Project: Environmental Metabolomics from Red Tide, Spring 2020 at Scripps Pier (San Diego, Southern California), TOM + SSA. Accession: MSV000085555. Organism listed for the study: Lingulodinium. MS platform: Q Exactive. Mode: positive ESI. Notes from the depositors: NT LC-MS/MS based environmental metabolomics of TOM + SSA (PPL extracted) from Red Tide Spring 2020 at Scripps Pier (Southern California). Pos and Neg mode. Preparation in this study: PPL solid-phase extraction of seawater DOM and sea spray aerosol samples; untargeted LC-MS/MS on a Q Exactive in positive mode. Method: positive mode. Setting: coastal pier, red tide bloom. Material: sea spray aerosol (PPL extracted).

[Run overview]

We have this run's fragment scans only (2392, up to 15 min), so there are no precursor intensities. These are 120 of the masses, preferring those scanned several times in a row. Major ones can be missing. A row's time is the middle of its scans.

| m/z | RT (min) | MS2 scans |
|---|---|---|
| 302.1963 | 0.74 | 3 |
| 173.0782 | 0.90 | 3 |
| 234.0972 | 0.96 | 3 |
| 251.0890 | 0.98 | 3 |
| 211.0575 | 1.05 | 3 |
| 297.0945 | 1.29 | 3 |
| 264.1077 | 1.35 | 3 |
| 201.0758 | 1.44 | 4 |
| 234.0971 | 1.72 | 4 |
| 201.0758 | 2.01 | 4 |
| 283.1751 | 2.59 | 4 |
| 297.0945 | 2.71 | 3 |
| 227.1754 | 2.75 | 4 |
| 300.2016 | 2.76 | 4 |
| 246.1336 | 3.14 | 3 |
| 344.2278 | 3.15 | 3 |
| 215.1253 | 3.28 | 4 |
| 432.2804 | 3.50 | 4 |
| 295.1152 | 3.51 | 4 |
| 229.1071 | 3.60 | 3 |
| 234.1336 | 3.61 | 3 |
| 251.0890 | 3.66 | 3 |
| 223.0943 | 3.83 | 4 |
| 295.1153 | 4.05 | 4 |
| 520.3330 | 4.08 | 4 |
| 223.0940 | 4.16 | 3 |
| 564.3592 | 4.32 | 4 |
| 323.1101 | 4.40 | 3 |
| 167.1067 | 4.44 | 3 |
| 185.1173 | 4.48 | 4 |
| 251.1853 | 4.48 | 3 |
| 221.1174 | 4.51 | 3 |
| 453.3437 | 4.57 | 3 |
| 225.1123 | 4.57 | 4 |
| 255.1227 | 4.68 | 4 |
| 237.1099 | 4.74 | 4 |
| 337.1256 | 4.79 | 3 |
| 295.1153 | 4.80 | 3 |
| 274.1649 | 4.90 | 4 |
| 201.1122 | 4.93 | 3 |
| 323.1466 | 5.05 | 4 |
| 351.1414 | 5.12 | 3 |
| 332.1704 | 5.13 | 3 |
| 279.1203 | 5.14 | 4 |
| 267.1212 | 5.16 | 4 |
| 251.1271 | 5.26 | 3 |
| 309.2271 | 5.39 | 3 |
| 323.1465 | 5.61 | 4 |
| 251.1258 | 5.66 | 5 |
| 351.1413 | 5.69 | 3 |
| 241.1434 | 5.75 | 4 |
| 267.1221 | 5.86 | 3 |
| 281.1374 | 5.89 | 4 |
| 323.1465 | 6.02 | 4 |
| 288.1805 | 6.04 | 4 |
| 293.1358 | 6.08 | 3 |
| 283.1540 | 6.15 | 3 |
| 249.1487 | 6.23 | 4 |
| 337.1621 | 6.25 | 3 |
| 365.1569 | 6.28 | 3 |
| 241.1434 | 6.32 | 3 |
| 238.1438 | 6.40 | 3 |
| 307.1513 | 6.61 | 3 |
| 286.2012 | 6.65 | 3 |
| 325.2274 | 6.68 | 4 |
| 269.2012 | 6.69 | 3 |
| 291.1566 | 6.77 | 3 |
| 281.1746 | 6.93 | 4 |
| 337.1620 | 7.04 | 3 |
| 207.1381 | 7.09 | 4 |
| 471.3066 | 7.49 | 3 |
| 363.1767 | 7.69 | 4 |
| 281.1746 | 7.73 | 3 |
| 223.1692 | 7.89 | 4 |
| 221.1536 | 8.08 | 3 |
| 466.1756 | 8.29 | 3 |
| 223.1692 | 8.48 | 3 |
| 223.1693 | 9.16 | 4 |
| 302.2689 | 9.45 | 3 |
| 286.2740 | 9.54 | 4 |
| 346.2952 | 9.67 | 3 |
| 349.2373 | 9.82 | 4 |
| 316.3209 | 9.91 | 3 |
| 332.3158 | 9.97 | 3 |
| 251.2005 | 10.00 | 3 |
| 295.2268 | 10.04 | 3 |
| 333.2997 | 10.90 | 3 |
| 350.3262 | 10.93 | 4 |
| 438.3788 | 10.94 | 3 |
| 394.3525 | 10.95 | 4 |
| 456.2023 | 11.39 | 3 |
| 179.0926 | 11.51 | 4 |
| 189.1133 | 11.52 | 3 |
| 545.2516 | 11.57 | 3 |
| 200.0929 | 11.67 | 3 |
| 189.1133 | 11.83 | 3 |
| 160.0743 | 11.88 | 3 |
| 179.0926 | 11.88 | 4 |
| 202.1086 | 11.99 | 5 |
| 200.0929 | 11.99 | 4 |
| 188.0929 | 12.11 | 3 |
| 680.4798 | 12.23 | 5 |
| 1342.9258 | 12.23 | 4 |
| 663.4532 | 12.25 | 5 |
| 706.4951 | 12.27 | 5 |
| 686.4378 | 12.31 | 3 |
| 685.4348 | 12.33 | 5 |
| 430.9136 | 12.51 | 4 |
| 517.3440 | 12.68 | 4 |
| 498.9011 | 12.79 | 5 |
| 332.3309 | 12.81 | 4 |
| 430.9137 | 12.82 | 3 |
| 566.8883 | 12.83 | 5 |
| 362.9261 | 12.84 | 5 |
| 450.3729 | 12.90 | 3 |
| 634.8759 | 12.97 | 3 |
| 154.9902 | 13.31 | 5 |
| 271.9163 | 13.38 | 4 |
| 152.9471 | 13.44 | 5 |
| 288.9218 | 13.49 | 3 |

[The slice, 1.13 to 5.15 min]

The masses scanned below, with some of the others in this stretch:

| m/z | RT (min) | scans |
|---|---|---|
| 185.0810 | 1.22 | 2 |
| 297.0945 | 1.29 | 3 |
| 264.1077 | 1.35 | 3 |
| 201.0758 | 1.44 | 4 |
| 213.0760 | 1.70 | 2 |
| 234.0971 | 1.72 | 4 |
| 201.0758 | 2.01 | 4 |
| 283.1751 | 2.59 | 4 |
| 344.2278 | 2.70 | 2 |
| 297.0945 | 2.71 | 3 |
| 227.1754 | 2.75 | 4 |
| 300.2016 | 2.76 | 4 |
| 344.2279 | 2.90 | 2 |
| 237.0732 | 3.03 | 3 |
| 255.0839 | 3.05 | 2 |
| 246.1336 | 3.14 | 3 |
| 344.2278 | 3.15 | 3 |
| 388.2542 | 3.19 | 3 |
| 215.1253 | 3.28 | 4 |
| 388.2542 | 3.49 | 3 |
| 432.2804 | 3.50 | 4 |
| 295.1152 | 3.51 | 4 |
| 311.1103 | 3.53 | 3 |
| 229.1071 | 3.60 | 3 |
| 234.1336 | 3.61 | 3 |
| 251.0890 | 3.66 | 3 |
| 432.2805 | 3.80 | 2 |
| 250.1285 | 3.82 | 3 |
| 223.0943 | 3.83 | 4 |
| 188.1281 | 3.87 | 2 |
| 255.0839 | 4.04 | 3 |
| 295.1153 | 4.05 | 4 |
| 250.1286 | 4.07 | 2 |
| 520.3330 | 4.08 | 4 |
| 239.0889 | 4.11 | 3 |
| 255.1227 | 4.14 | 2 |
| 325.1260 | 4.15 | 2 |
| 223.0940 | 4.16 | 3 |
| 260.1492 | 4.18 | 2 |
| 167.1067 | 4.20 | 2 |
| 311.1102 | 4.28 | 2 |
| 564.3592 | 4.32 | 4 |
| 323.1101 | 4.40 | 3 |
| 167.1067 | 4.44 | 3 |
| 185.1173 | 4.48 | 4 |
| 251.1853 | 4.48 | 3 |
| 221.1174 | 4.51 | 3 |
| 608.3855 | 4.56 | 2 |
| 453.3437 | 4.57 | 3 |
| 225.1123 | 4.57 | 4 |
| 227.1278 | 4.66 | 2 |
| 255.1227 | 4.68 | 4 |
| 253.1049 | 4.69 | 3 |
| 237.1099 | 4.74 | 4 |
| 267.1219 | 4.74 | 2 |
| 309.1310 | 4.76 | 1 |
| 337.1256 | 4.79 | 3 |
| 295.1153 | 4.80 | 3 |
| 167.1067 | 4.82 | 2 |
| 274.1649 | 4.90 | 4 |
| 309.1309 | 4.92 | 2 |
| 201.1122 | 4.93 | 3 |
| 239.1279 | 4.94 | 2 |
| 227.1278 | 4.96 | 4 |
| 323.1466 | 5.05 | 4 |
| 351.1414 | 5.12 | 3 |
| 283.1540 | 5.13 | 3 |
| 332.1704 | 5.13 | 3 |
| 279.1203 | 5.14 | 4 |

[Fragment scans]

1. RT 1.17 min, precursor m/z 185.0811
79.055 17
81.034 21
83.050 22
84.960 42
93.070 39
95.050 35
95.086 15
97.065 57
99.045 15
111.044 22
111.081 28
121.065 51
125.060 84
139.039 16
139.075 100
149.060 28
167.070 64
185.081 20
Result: The ion is C9H13O4+. Confidence 0.97.
Peak assignments:
  m/z 185.081 C9H13O4+ precursor
  m/z 167.070 C9H11O3+ (H2O lost)
  m/z 149.060 C9H9O2+ (2 H2O lost)
  m/z 139.075 C8H11O2+ (CH2O2 lost)
  m/z 139.039 C7H7O3+ (C2H6O lost)
  m/z 125.060 C7H9O2+ (C2H4O2 lost)
  m/z 121.065 C8H9O+ (CH2O2 + H2O lost)
  m/z 111.081 C7H11O+ (C2H2O3 lost)
  m/z 111.044 C6H7O2+ (C3H6O2 lost)
  m/z 99.045 C5H7O2+ (C4H6O2 lost)
  m/z 97.065 C6H9O+ (C3H4O3 lost)
  m/z 95.086 C7H11+ (C2H2O4 lost)
  m/z 95.050 C6H7O+ (C3H6O3 lost)
  m/z 93.070 C7H9+ (C2H4O4 lost)
  m/z 83.050 C5H7O+
  m/z 81.034 C5H5O+
  m/z 79.055 C6H7+

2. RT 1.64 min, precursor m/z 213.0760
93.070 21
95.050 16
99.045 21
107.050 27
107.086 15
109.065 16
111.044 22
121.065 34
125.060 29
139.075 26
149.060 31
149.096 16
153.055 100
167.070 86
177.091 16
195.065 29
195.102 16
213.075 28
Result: Likely formula C10H12O5 ([M+H]+, ion C10H13O5+). Confidence 0.80.
Peak assignments:
  m/z 213.075 C10H13O5+ precursor
  m/z 195.065 C10H11O4+ (H2O lost)
  m/z 167.070 C9H11O3+ (CH2O2 lost)
  m/z 153.055 C8H9O3+ (C2H4O2 lost)
  m/z 149.060 C9H9O2+ (CH2O2 + H2O lost)
  m/z 139.075 C8H11O2+ (C2H2O3 lost)
  m/z 125.060 C7H9O2+ (C3H4O3 lost)
  m/z 121.065 C8H9O+ (C2H4O4 lost)
  m/z 111.044 C6H7O2+
  m/z 109.065 C7H9O+
  m/z 107.086 C8H11+
  m/z 107.050 C7H7O+
  m/z 99.045 C5H7O2+
  m/z 95.050 C6H7O+
  m/z 93.070 C7H9+

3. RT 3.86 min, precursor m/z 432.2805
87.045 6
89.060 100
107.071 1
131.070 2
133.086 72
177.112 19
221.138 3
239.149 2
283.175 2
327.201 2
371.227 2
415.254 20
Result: [M+NH4]+ of C18H38O10, probably Nonaethylene glycol, OCCOCCOCCOCCOCCOCCOCCOCCOCCO. Confidence 0.88. Likely class: Organooxygen compounds.
Peak assignments:
  m/z 415.254 C18H39O10+ (NH3 lost)
  m/z 177.112 C8H17O4+
  m/z 133.086 C6H13O3+
  m/z 89.060 C4H9O2+
  m/z 87.045 C4H7O2+
Ranked candidates for C18H38O10 [M+NH4]+:
  Nonaethylene glycol, OCCOCCOCCOCCOCCOCCOCCOCCOCCO: 0.88
  none of these: 0.12

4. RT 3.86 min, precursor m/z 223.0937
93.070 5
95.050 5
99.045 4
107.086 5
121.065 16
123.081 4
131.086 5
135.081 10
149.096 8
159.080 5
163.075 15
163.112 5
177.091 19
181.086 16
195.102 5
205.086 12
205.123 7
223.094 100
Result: Likely formula C10H16O4 ([M+Na]+, ion C10H16NaO4+). This scan alone may not settle the call. Confidence 0.81.
Peak assignments:
  m/z 223.094 C10H16NaO4+ precursor
  m/z 181.086 C10H13O3+
  m/z 163.075 C10H11O2+
  m/z 149.096 C10H13O+
  m/z 131.086 C10H11+
  m/z 121.065 C8H9O+
  m/z 107.086 C8H11+
  m/z 99.045 C5H7O2+
  m/z 95.050 C6H7O+
  m/z 93.070 C7H9+
Ranked candidates for C10H16O4 [M+Na]+:
  Camphoric acid, CC1(C(=O)O)CCC(C(=O)O)C1(C)C: 0.08
  none of these: 0.92

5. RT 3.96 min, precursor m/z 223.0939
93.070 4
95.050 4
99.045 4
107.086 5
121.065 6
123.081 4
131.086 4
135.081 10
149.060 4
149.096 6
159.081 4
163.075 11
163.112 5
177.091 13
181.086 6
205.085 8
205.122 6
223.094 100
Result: Tentative composition C10H16NaO4+. Confidence 0.68.
Peak assignments:
  m/z 223.094 C10H16NaO4+ precursor
  m/z 181.086 C10H13O3+
  m/z 163.075 C10H11O2+
  m/z 149.096 C10H13O+
  m/z 149.060 C9H9O2+
  m/z 131.086 C10H11+
  m/z 121.065 C8H9O+
  m/z 107.086 C8H11+
  m/z 99.045 C5H7O2+
  m/z 95.050 C6H7O+
  m/z 93.070 C7H9+

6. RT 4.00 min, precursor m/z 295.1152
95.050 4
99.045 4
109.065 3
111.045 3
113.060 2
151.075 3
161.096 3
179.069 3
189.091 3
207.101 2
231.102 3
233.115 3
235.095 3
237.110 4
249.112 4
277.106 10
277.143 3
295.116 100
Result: Likely formula C13H20O6 ([M+Na]+, ion C13H20NaO6+). Confidence 0.85.
Peak assignments:
  m/z 295.116 C13H20NaO6+ precursor
  m/z 277.106 C13H18NaO5+ (H2O lost)
  m/z 237.110 C11H18NaO4+ (C2H2O2 lost)
  m/z 235.095 C11H16NaO4+ (C2H4O2 lost)
  m/z 233.115 C12H18NaO3+ (CH2O3 lost)
  m/z 207.101 C10H16NaO3+ (C3H4O3 lost)
  m/z 189.091 C12H13O2+
  m/z 179.069 C8H12NaO3+
  m/z 161.096 C11H13O+
  m/z 151.075 C9H11O2+
  m/z 113.060 C6H9O2+
  m/z 111.045 C6H7O2+
  m/z 109.065 C7H9O+
  m/z 99.045 C5H7O2+
  m/z 95.050 C6H7O+

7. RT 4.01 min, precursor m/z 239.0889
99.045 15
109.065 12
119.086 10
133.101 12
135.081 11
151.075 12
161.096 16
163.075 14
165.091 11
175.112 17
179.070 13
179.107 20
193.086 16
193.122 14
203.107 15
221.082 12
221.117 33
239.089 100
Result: The ion is C10H16NaO5+. This ion alone may not settle the call. Confidence 0.97.
Peak assignments:
  m/z 239.089 C10H16NaO5+ precursor
  m/z 165.091 C10H13O2+
  m/z 163.075 C10H11O2+
  m/z 151.075 C9H11O2+
  m/z 119.086 C9H11+
  m/z 109.065 C7H9O+
  m/z 99.045 C5H7O2+

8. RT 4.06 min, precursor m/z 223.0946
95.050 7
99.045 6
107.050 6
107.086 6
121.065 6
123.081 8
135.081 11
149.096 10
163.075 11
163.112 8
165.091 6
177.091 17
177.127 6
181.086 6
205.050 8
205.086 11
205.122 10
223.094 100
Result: Tentative composition C10H16NaO4+. Confidence 0.68.
Peak assignments:
  m/z 223.094 C10H16NaO4+ precursor
  m/z 181.086 C10H13O3+
  m/z 165.091 C10H13O2+
  m/z 163.075 C10H11O2+
  m/z 149.096 C10H13O+
  m/z 121.065 C8H9O+
  m/z 107.086 C8H11+
  m/z 107.050 C7H7O+
  m/z 99.045 C5H7O2+
  m/z 95.050 C6H7O+

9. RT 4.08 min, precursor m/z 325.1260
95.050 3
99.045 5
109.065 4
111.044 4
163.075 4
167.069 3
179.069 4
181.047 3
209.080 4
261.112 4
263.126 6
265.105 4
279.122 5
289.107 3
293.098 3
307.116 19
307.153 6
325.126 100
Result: Tentative composition C14H22NaO7+. This scan alone may not settle the call. Confidence 0.78.
Peak assignments:
  m/z 325.126 C14H22NaO7+ precursor
  m/z 307.116 C14H20NaO6+ (H2O lost)
  m/z 279.122 C13H20NaO5+ (CH2O2 lost)
  m/z 265.105 C12H18NaO5+ (C2H4O2 lost)
  m/z 263.126 C13H20NaO4+ (CH2O3 lost)
  m/z 209.080 C9H14NaO4+
  m/z 181.047 C7H10NaO4+
  m/z 179.069 C8H12NaO3+
  m/z 167.069 C7H12NaO3+
  m/z 163.075 C10H11O2+
  m/z 111.044 C6H7O2+
  m/z 109.065 C7H9O+
  m/z 99.045 C5H7O2+
  m/z 95.050 C6H7O+

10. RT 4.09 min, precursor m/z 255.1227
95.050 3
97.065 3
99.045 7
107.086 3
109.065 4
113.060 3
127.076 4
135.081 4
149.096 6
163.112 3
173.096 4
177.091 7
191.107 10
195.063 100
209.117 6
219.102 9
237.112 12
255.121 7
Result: Likely formula C13H18O5 ([M+H]+, ion C13H19O5+). Much of the strong signal is not assigned to this ion.

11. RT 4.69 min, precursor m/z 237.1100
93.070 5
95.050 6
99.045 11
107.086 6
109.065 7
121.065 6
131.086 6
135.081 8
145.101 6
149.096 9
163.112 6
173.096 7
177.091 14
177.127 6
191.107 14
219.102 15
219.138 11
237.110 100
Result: Tentative composition C11H18NaO4+. Confidence 0.55.
Peak assignments:
  m/z 237.110 C11H18NaO4+ precursor
  m/z 177.091 C11H13O2+
  m/z 163.112 C11H15O+
  m/z 149.096 C10H13O+
  m/z 145.101 C11H13+
  m/z 131.086 C10H11+
  m/z 121.065 C8H9O+
  m/z 109.065 C7H9O+
  m/z 107.086 C8H11+
  m/z 99.045 C5H7O2+
  m/z 95.050 C6H7O+
  m/z 93.070 C7H9+

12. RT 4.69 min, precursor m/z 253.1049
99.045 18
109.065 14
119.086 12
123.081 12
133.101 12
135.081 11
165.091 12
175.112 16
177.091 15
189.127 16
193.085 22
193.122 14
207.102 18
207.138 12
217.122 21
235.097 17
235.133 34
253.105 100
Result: The ion is C11H18NaO5+. This ion alone may not settle the call. Confidence 0.97.
Peak assignments:
  m/z 253.105 C11H18NaO5+ precursor
  m/z 177.091 C11H13O2+
  m/z 165.091 C10H13O2+
  m/z 133.101 C10H13+
  m/z 119.086 C9H11+
  m/z 109.065 C7H9O+
  m/z 99.045 C5H7O2+

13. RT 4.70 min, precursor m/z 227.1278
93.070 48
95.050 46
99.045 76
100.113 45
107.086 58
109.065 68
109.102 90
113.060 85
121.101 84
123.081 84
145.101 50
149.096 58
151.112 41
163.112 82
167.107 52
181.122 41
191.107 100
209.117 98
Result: Likely formula C12H18O4 ([M+H]+, ion C12H19O4+). Confidence 0.90.
Peak assignments:
  m/z 209.117 C12H17O3+ (H2O lost)
  m/z 191.107 C12H15O2+ (2 H2O lost)
  m/z 181.122 C11H17O2+ (CH2O2 lost)
  m/z 167.107 C10H15O2+ (C2H4O2 lost)
  m/z 163.112 C11H15O+ (CH2O2 + H2O lost)
  m/z 151.112 C10H15O+ (C2H4O3 lost)
  m/z 149.096 C10H13O+ (C2H6O3 lost)
  m/z 145.101 C11H13+
  m/z 113.060 C6H9O2+
  m/z 109.102 C8H13+
  m/z 109.065 C7H9O+
  m/z 107.086 C8H11+
  m/z 99.045 C5H7O2+
  m/z 95.050 C6H7O+
  m/z 93.070 C7H9+

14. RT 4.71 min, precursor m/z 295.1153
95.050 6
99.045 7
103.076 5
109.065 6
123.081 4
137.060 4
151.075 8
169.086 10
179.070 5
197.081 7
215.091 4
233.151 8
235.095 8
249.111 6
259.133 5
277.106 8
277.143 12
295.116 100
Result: Likely formula C13H20O6 ([M+Na]+, ion C13H20NaO6+). Confidence 0.77.
Peak assignments:
  m/z 295.116 C13H20NaO6+ precursor
  m/z 277.106 C13H18NaO5+ (H2O lost)
  m/z 249.111 C12H18NaO4+ (CH2O2 lost)
  m/z 235.095 C11H16NaO4+ (C2H4O2 lost)
  m/z 215.091 C8H16NaO5+ (C5H4O lost)
  m/z 197.081 C10H13O4+ (C3H7NaO2 lost)
  m/z 169.086 C9H13O3+
  m/z 151.075 C9H11O2+
  m/z 137.060 C8H9O2+
  m/z 109.065 C7H9O+
  m/z 103.076 C5H11O2+
  m/z 99.045 C5H7O2+
  m/z 95.050 C6H7O+

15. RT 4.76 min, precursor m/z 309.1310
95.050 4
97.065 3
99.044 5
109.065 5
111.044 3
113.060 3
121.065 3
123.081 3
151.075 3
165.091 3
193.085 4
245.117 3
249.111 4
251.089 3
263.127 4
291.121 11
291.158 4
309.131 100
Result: Likely formula C14H22O6 ([M+Na]+, ion C14H22NaO6+). Confidence 0.77.
Peak assignments:
  m/z 309.131 C14H22NaO6+ precursor
  m/z 291.121 C14H20NaO5+ (H2O lost)
  m/z 263.127 C13H20NaO4+ (CH2O2 lost)
  m/z 251.089 C11H16NaO5+ (C3H6O lost)
  m/z 249.111 C12H18NaO4+ (C2H4O2 lost)
  m/z 193.085 C9H14NaO3+
  m/z 165.091 C10H13O2+
  m/z 151.075 C9H11O2+
  m/z 121.065 C8H9O+
  m/z 113.060 C6H9O2+
  m/z 111.044 C6H7O2+
  m/z 109.065 C7H9O+
  m/z 99.044 C5H7O2+
  m/z 97.065 C6H9O+
  m/z 95.050 C6H7O+

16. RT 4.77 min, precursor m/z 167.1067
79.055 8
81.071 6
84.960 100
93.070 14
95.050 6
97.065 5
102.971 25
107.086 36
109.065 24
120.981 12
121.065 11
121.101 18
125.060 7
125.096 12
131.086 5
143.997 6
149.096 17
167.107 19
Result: Likely formula C10H14O2 ([M+H]+, ion C10H15O2+).

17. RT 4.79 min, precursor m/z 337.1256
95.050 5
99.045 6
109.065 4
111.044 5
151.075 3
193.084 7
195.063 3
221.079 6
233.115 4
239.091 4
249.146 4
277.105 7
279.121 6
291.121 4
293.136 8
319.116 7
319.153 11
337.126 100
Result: Tentative composition C15H22NaO7+. This scan alone may not settle the call. Confidence 0.82.
Peak assignments:
  m/z 337.126 C15H22NaO7+ precursor
  m/z 319.116 C15H20NaO6+ (H2O lost)
  m/z 293.136 C14H22NaO5+ (CO2 lost)
  m/z 291.121 C14H20NaO5+ (CH2O2 lost)
  m/z 279.121 C13H20NaO5+ (C2H2O2 lost)
  m/z 277.105 C13H18NaO5+ (C2H4O2 lost)
  m/z 233.115 C12H18NaO3+
  m/z 221.079 C10H14NaO4+
  m/z 195.063 C8H12NaO4+
  m/z 193.084 C9H14NaO3+
  m/z 151.075 C9H11O2+
  m/z 111.044 C6H7O2+
  m/z 109.065 C7H9O+
  m/z 99.045 C5H7O2+
  m/z 95.050 C6H7O+

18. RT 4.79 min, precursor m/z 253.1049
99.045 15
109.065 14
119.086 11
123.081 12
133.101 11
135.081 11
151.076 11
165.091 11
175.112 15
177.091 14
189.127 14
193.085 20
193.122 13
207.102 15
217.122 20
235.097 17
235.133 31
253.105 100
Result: Likely formula C11H18O5 ([M+Na]+, ion C11H18NaO5+). Confidence 0.82.
Peak assignments:
  m/z 253.105 C11H18NaO5+ precursor
  m/z 177.091 C11H13O2+
  m/z 165.091 C10H13O2+
  m/z 151.076 C9H11O2+
  m/z 133.101 C10H13+
  m/z 119.086 C9H11+
  m/z 109.065 C7H9O+
  m/z 99.045 C5H7O2+

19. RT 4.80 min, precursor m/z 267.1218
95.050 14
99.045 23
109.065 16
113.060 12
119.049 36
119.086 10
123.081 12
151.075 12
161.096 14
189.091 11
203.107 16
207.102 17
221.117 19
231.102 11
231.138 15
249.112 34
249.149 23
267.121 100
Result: Tentative composition C14H19O5+. This scan alone may not settle the call. Confidence 0.89.
Peak assignments:
  m/z 267.121 C14H19O5+ precursor
  m/z 231.102 C14H15O3+ (2 H2O lost)
  m/z 207.102 C12H15O3+ (C2H4O2 lost)
  m/z 203.107 C13H15O2+ (CH2O2 + H2O lost)
  m/z 189.091 C12H13O2+ (C2H6O3 lost)
  m/z 161.096 C11H13O+
  m/z 151.075 C9H11O2+
  m/z 119.086 C9H11+
  m/z 119.049 C8H7O+
  m/z 113.060 C6H9O2+
  m/z 109.065 C7H9O+
  m/z 99.045 C5H7O2+
  m/z 95.050 C6H7O+

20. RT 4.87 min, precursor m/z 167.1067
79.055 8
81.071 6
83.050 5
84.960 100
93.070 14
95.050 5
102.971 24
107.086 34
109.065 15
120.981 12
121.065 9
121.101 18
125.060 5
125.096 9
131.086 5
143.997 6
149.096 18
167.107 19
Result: Likely formula C10H14O2 ([M+H]+, ion C10H15O2+). Much of the strong signal is not assigned to this ion.

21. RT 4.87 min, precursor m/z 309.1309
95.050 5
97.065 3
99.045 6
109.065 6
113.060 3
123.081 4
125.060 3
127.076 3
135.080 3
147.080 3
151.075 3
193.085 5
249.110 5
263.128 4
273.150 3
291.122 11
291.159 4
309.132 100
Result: Likely formula C14H22O6 ([M+Na]+, ion C14H22NaO6+). Confidence 0.77.
Peak assignments:
  m/z 309.132 C14H22NaO6+ precursor
  m/z 249.110 C12H18NaO4+ (C2H4O2 lost)
  m/z 193.085 C9H14NaO3+
  m/z 151.075 C9H11O2+
  m/z 147.080 C10H11O+
  m/z 127.076 C7H11O2+
  m/z 125.060 C7H9O2+
  m/z 113.060 C6H9O2+
  m/z 109.065 C7H9O+
  m/z 99.045 C5H7O2+
  m/z 97.065 C6H9O+
  m/z 95.050 C6H7O+

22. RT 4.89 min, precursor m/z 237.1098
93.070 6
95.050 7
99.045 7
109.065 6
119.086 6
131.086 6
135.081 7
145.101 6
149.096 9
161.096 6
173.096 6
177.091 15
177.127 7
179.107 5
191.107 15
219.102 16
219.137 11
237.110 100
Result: Tentative composition C11H18NaO4+. Confidence 0.55.
Peak assignments:
  m/z 237.110 C11H18NaO4+ precursor
  m/z 179.107 C11H15O2+
  m/z 177.091 C11H13O2+
  m/z 161.096 C11H13O+
  m/z 149.096 C10H13O+
  m/z 145.101 C11H13+
  m/z 131.086 C10H11+
  m/z 119.086 C9H11+
  m/z 109.065 C7H9O+
  m/z 99.045 C5H7O2+
  m/z 95.050 C6H7O+
  m/z 93.070 C7H9+

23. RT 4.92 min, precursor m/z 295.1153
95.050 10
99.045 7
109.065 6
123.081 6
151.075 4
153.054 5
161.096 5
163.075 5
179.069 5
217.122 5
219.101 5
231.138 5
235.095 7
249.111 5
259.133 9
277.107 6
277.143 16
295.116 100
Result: Likely formula C13H20O6 ([M+Na]+, ion C13H20NaO6+). Confidence 0.77.
Peak assignments:
  m/z 295.116 C13H20NaO6+ precursor
  m/z 249.111 C12H18NaO4+ (CH2O2 lost)
  m/z 235.095 C11H16NaO4+ (C2H4O2 lost)
  m/z 179.069 C8H12NaO3+
  m/z 163.075 C10H11O2+
  m/z 161.096 C11H13O+
  m/z 151.075 C9H11O2+
  m/z 109.065 C7H9O+
  m/z 99.045 C5H7O2+
  m/z 95.050 C6H7O+

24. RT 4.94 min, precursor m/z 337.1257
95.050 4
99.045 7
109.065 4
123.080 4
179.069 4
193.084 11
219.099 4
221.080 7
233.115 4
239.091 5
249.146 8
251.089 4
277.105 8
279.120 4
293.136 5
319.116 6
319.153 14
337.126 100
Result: Tentative composition C15H22NaO7+. This ion alone may not settle the call. Confidence 0.84.
Peak assignments:
  m/z 337.126 C15H22NaO7+ precursor
  m/z 319.116 C15H20NaO6+ (H2O lost)
  m/z 279.120 C13H20NaO5+ (C2H2O2 lost)
  m/z 277.105 C13H18NaO5+ (C2H4O2 lost)
  m/z 251.089 C11H16NaO5+ (C4H6O2 lost)
  m/z 239.091 C12H15O5+ (C3H7NaO2 lost)
  m/z 233.115 C12H18NaO3+
  m/z 221.080 C10H14NaO4+
  m/z 219.099 C11H16NaO3+
  m/z 193.084 C9H14NaO3+
  m/z 179.069 C8H12NaO3+
  m/z 109.065 C7H9O+
  m/z 99.045 C5H7O2+
  m/z 95.050 C6H7O+

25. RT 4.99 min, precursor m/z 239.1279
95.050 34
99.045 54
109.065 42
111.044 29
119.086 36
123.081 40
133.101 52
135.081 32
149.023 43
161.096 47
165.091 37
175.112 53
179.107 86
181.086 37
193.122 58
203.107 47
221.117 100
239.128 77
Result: The ion is C13H19O4+. Confidence 1.00.
Peak assignments:
  m/z 239.128 C13H19O4+ precursor
  m/z 221.117 C13H17O3+ (H2O lost)
  m/z 203.107 C13H15O2+ (2 H2O lost)
  m/z 193.122 C12H17O2+ (CH2O2 lost)
  m/z 181.086 C10H13O3+ (C3H6O lost)
  m/z 179.107 C11H15O2+ (C2H4O2 lost)
  m/z 175.112 C12H15O+ (CH2O2 + H2O lost)
  m/z 165.091 C10H13O2+ (C3H6O2 lost)
  m/z 161.096 C11H13O+ (C2H6O3 lost)
  m/z 133.101 C10H13+
  m/z 119.086 C9H11+
  m/z 111.044 C6H7O2+
  m/z 109.065 C7H9O+
  m/z 99.045 C5H7O2+
  m/z 95.050 C6H7O+

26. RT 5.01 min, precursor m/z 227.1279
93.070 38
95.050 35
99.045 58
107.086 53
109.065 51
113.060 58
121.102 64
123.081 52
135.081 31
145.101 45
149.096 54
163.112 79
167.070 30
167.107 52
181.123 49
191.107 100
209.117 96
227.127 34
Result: Likely formula C12H18O4 ([M+H]+, ion C12H19O4+). Confidence 0.94.
Peak assignments:
  m/z 227.127 C12H19O4+ precursor
  m/z 209.117 C12H17O3+ (H2O lost)
  m/z 191.107 C12H15O2+ (2 H2O lost)
  m/z 181.123 C11H17O2+ (CH2O2 lost)
  m/z 167.107 C10H15O2+ (C2H4O2 lost)
  m/z 167.070 C9H11O3+ (C3H8O lost)
  m/z 163.112 C11H15O+ (CH2O2 + H2O lost)
  m/z 149.096 C10H13O+ (C2H6O3 lost)
  m/z 145.101 C11H13+
  m/z 113.060 C6H9O2+
  m/z 109.065 C7H9O+
  m/z 107.086 C8H11+
  m/z 99.045 C5H7O2+
  m/z 95.050 C6H7O+
  m/z 93.070 C7H9+

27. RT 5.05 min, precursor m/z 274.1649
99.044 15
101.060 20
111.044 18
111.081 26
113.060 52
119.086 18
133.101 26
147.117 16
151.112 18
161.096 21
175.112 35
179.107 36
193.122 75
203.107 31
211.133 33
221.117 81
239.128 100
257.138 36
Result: Likely formula C13H20O5 ([M+NH4]+, ion C13H24NO5+). Confidence 0.96.
Peak assignments:
  m/z 239.128 C13H19O4+ (H2O + NH3 lost)
  m/z 221.117 C13H17O3+ (2 H2O + NH3 lost)
  m/z 211.133 C12H19O3+ (CH5NO2 lost)
  m/z 203.107 C13H15O2+
  m/z 193.122 C12H17O2+
  m/z 179.107 C11H15O2+
  m/z 175.112 C12H15O+
  m/z 161.096 C11H13O+
  m/z 151.112 C10H15O+
  m/z 147.117 C11H15+
  m/z 133.101 C10H13+
  m/z 119.086 C9H11+
  m/z 113.060 C6H9O2+
  m/z 111.081 C7H11O+
  m/z 111.044 C6H7O2+
  m/z 101.060 C5H9O2+
  m/z 99.044 C5H7O2+
Ranked candidates for C13H20O5 [M+NH4]+:
  CC1CC(C)(C2OC(=O)C(C)C(O)C2C)OC1=O: 0.37
  CC(=O)C1(C)CC2(O)CC(C)(C(C)=O)OC2(C)O1: 0.08
  none of these: 0.55

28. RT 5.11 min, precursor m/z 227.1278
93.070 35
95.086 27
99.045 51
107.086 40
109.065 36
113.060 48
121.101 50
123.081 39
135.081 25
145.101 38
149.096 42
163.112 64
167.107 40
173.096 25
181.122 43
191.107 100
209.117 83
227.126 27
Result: Likely formula C12H18O4 ([M+H]+, ion C12H19O4+). Confidence 0.95.
Peak assignments:
  m/z 227.126 C12H19O4+ precursor
  m/z 209.117 C12H17O3+ (H2O lost)
  m/z 191.107 C12H15O2+ (2 H2O lost)
  m/z 181.122 C11H17O2+ (CH2O2 lost)
  m/z 173.096 C12H13O+ (3 H2O lost)
  m/z 167.107 C10H15O2+ (C2H4O2 lost)
  m/z 163.112 C11H15O+ (CH2O2 + H2O lost)
  m/z 149.096 C10H13O+ (C2H6O3 lost)
  m/z 145.101 C11H13+
  m/z 113.060 C6H9O2+
  m/z 109.065 C7H9O+
  m/z 107.086 C8H11+
  m/z 99.045 C5H7O2+
  m/z 95.086 C7H11+
  m/z 93.070 C7H9+

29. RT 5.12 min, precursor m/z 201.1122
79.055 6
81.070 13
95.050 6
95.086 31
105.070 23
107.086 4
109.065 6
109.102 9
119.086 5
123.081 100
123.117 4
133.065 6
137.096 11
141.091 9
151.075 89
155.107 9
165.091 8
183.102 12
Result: Likely formula C10H16O4 ([M+H]+, ion C10H17O4+). Confidence 0.87.
Peak assignments:
  m/z 183.102 C10H15O3+ (H2O lost)
  m/z 165.091 C10H13O2+ (2 H2O lost)
  m/z 155.107 C9H15O2+ (CH2O2 lost)
  m/z 151.075 C9H11O2+
  m/z 141.091 C8H13O2+ (C2H4O2 lost)
  m/z 137.096 C9H13O+ (CH2O2 + H2O lost)
  m/z 133.065 C9H9O+
  m/z 123.117 C9H15+ (CH2O4 lost)
  m/z 119.086 C9H11+
  m/z 109.102 C8H13+ (C2H4O4 lost)
  m/z 109.065 C7H9O+ (C3H8O3 lost)
  m/z 107.086 C8H11+ (C2H6O4 lost)
  m/z 105.070 C8H9+
  m/z 95.086 C7H11+
  m/z 95.050 C6H7O+
  m/z 81.070 C6H9+
  m/z 79.055 C6H7+

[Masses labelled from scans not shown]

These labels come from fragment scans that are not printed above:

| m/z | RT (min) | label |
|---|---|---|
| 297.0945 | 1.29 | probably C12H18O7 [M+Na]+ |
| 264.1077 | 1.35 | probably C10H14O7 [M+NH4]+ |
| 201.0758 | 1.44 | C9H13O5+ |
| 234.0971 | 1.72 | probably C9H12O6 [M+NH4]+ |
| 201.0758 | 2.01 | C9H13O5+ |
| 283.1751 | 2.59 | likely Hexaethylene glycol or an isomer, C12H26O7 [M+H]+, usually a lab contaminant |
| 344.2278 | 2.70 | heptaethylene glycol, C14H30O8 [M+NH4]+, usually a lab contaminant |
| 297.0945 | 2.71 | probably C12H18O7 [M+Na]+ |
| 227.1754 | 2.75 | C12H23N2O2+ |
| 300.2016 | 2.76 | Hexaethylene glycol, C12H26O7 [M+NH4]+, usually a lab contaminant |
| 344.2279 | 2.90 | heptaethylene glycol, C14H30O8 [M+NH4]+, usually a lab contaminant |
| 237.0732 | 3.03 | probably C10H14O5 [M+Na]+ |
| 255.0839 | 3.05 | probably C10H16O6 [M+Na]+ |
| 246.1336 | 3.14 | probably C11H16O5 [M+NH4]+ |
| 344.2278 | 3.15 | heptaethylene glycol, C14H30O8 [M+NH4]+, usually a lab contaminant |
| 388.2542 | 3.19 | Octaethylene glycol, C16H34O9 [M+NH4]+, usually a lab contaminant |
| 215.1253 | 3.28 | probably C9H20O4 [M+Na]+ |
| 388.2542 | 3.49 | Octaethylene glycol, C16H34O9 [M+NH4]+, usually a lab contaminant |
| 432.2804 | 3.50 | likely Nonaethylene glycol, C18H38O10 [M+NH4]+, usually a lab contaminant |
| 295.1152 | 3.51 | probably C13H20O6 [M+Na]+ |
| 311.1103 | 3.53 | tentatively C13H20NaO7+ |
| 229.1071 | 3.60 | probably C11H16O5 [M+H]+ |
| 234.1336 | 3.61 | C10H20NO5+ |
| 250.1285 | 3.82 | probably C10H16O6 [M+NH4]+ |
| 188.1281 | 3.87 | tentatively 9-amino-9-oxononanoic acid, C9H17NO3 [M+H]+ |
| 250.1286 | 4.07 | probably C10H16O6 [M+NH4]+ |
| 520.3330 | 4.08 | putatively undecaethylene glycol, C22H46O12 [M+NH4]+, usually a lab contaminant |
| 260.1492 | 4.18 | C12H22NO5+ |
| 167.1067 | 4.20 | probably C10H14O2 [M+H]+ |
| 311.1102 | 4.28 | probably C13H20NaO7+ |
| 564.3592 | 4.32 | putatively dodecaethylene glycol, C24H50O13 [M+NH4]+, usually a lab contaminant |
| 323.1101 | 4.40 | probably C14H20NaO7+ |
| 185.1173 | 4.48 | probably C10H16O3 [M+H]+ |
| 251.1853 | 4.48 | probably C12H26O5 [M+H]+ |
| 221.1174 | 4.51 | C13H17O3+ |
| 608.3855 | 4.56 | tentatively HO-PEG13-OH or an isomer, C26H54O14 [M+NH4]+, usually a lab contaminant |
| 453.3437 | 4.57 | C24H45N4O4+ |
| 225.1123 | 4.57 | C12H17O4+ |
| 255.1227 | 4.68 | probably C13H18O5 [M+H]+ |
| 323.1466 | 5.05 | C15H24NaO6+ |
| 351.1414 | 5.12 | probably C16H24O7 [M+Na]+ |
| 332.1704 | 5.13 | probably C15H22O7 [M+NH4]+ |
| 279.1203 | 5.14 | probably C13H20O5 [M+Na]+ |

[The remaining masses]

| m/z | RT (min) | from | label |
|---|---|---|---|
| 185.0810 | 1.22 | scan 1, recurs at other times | C9H13O4+ (perhaps background, or a peak's tail) |
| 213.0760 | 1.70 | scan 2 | probably C10H12O5 [M+H]+ |
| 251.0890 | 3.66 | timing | probably [M+Na]+ of the molecule that gives 229.1071 (C11H16O5) |
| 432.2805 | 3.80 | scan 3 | likely Nonaethylene glycol, C18H38O10 [M+NH4]+, usually a lab contaminant |
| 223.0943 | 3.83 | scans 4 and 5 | probably C10H16O4 [M+Na]+ |
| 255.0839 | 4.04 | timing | probably [M+Na]+ of the molecule that gives 250.1286 (C10H16O6) |
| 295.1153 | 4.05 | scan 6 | probably C13H20O6 [M+Na]+ |
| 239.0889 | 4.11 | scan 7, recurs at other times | probably C10H16NaO5+ (perhaps background, or a peak's tail) |
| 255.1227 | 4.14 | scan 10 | probably C13H18O5 [M+H]+ (the spectrum may be mixed) |
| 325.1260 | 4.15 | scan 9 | tentatively C14H22NaO7+ |
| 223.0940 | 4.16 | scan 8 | tentatively C10H16NaO4+ |
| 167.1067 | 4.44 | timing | probably [M+H-H2O]+ of the molecule that gives 185.1173 (C10H16O3) |
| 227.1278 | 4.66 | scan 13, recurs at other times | probably C12H18O4 [M+H]+ (perhaps background, or a peak's tail) |
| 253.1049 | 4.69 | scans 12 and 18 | probably C11H18O5 [M+Na]+ |
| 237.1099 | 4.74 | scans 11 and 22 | tentatively C11H18NaO4+ |
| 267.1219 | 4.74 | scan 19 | tentatively C14H19O5+ |
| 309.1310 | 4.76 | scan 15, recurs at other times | probably C14H22O6 [M+Na]+ (perhaps background, or a peak's tail) |
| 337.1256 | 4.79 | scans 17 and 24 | tentatively C15H22NaO7+ |
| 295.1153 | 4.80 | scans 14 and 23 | probably C13H20O6 [M+Na]+ |
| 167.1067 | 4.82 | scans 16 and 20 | probably C10H14O2 [M+H]+ |
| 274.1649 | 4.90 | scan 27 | probably C13H20O5 [M+NH4]+ |
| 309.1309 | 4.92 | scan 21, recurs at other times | probably C14H22O6 [M+Na]+ (perhaps background, or a peak's tail) |
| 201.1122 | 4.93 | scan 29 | probably C10H16O4 [M+H]+ |
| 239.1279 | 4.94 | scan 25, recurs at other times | C13H19O4+ (perhaps background, or a peak's tail) |
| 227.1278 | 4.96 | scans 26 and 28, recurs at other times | probably C12H18O4 [M+H]+ (perhaps background, or a peak's tail) |
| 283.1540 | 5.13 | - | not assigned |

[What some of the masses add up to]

- At 3.60 min, 2 masses probably come from one molecule, C11H16O5: 229.1071 [M+H]+ and 251.0890 [M+Na]+.
- At 4.07 min, 2 masses probably come from one molecule, C10H16O6: 250.1286 [M+NH4]+ and 255.0839 [M+Na]+.
- At 4.48 min, 2 masses probably come from one molecule, C10H16O3: 185.1173 [M+H]+ and 167.1067 [M+H-H2O]+.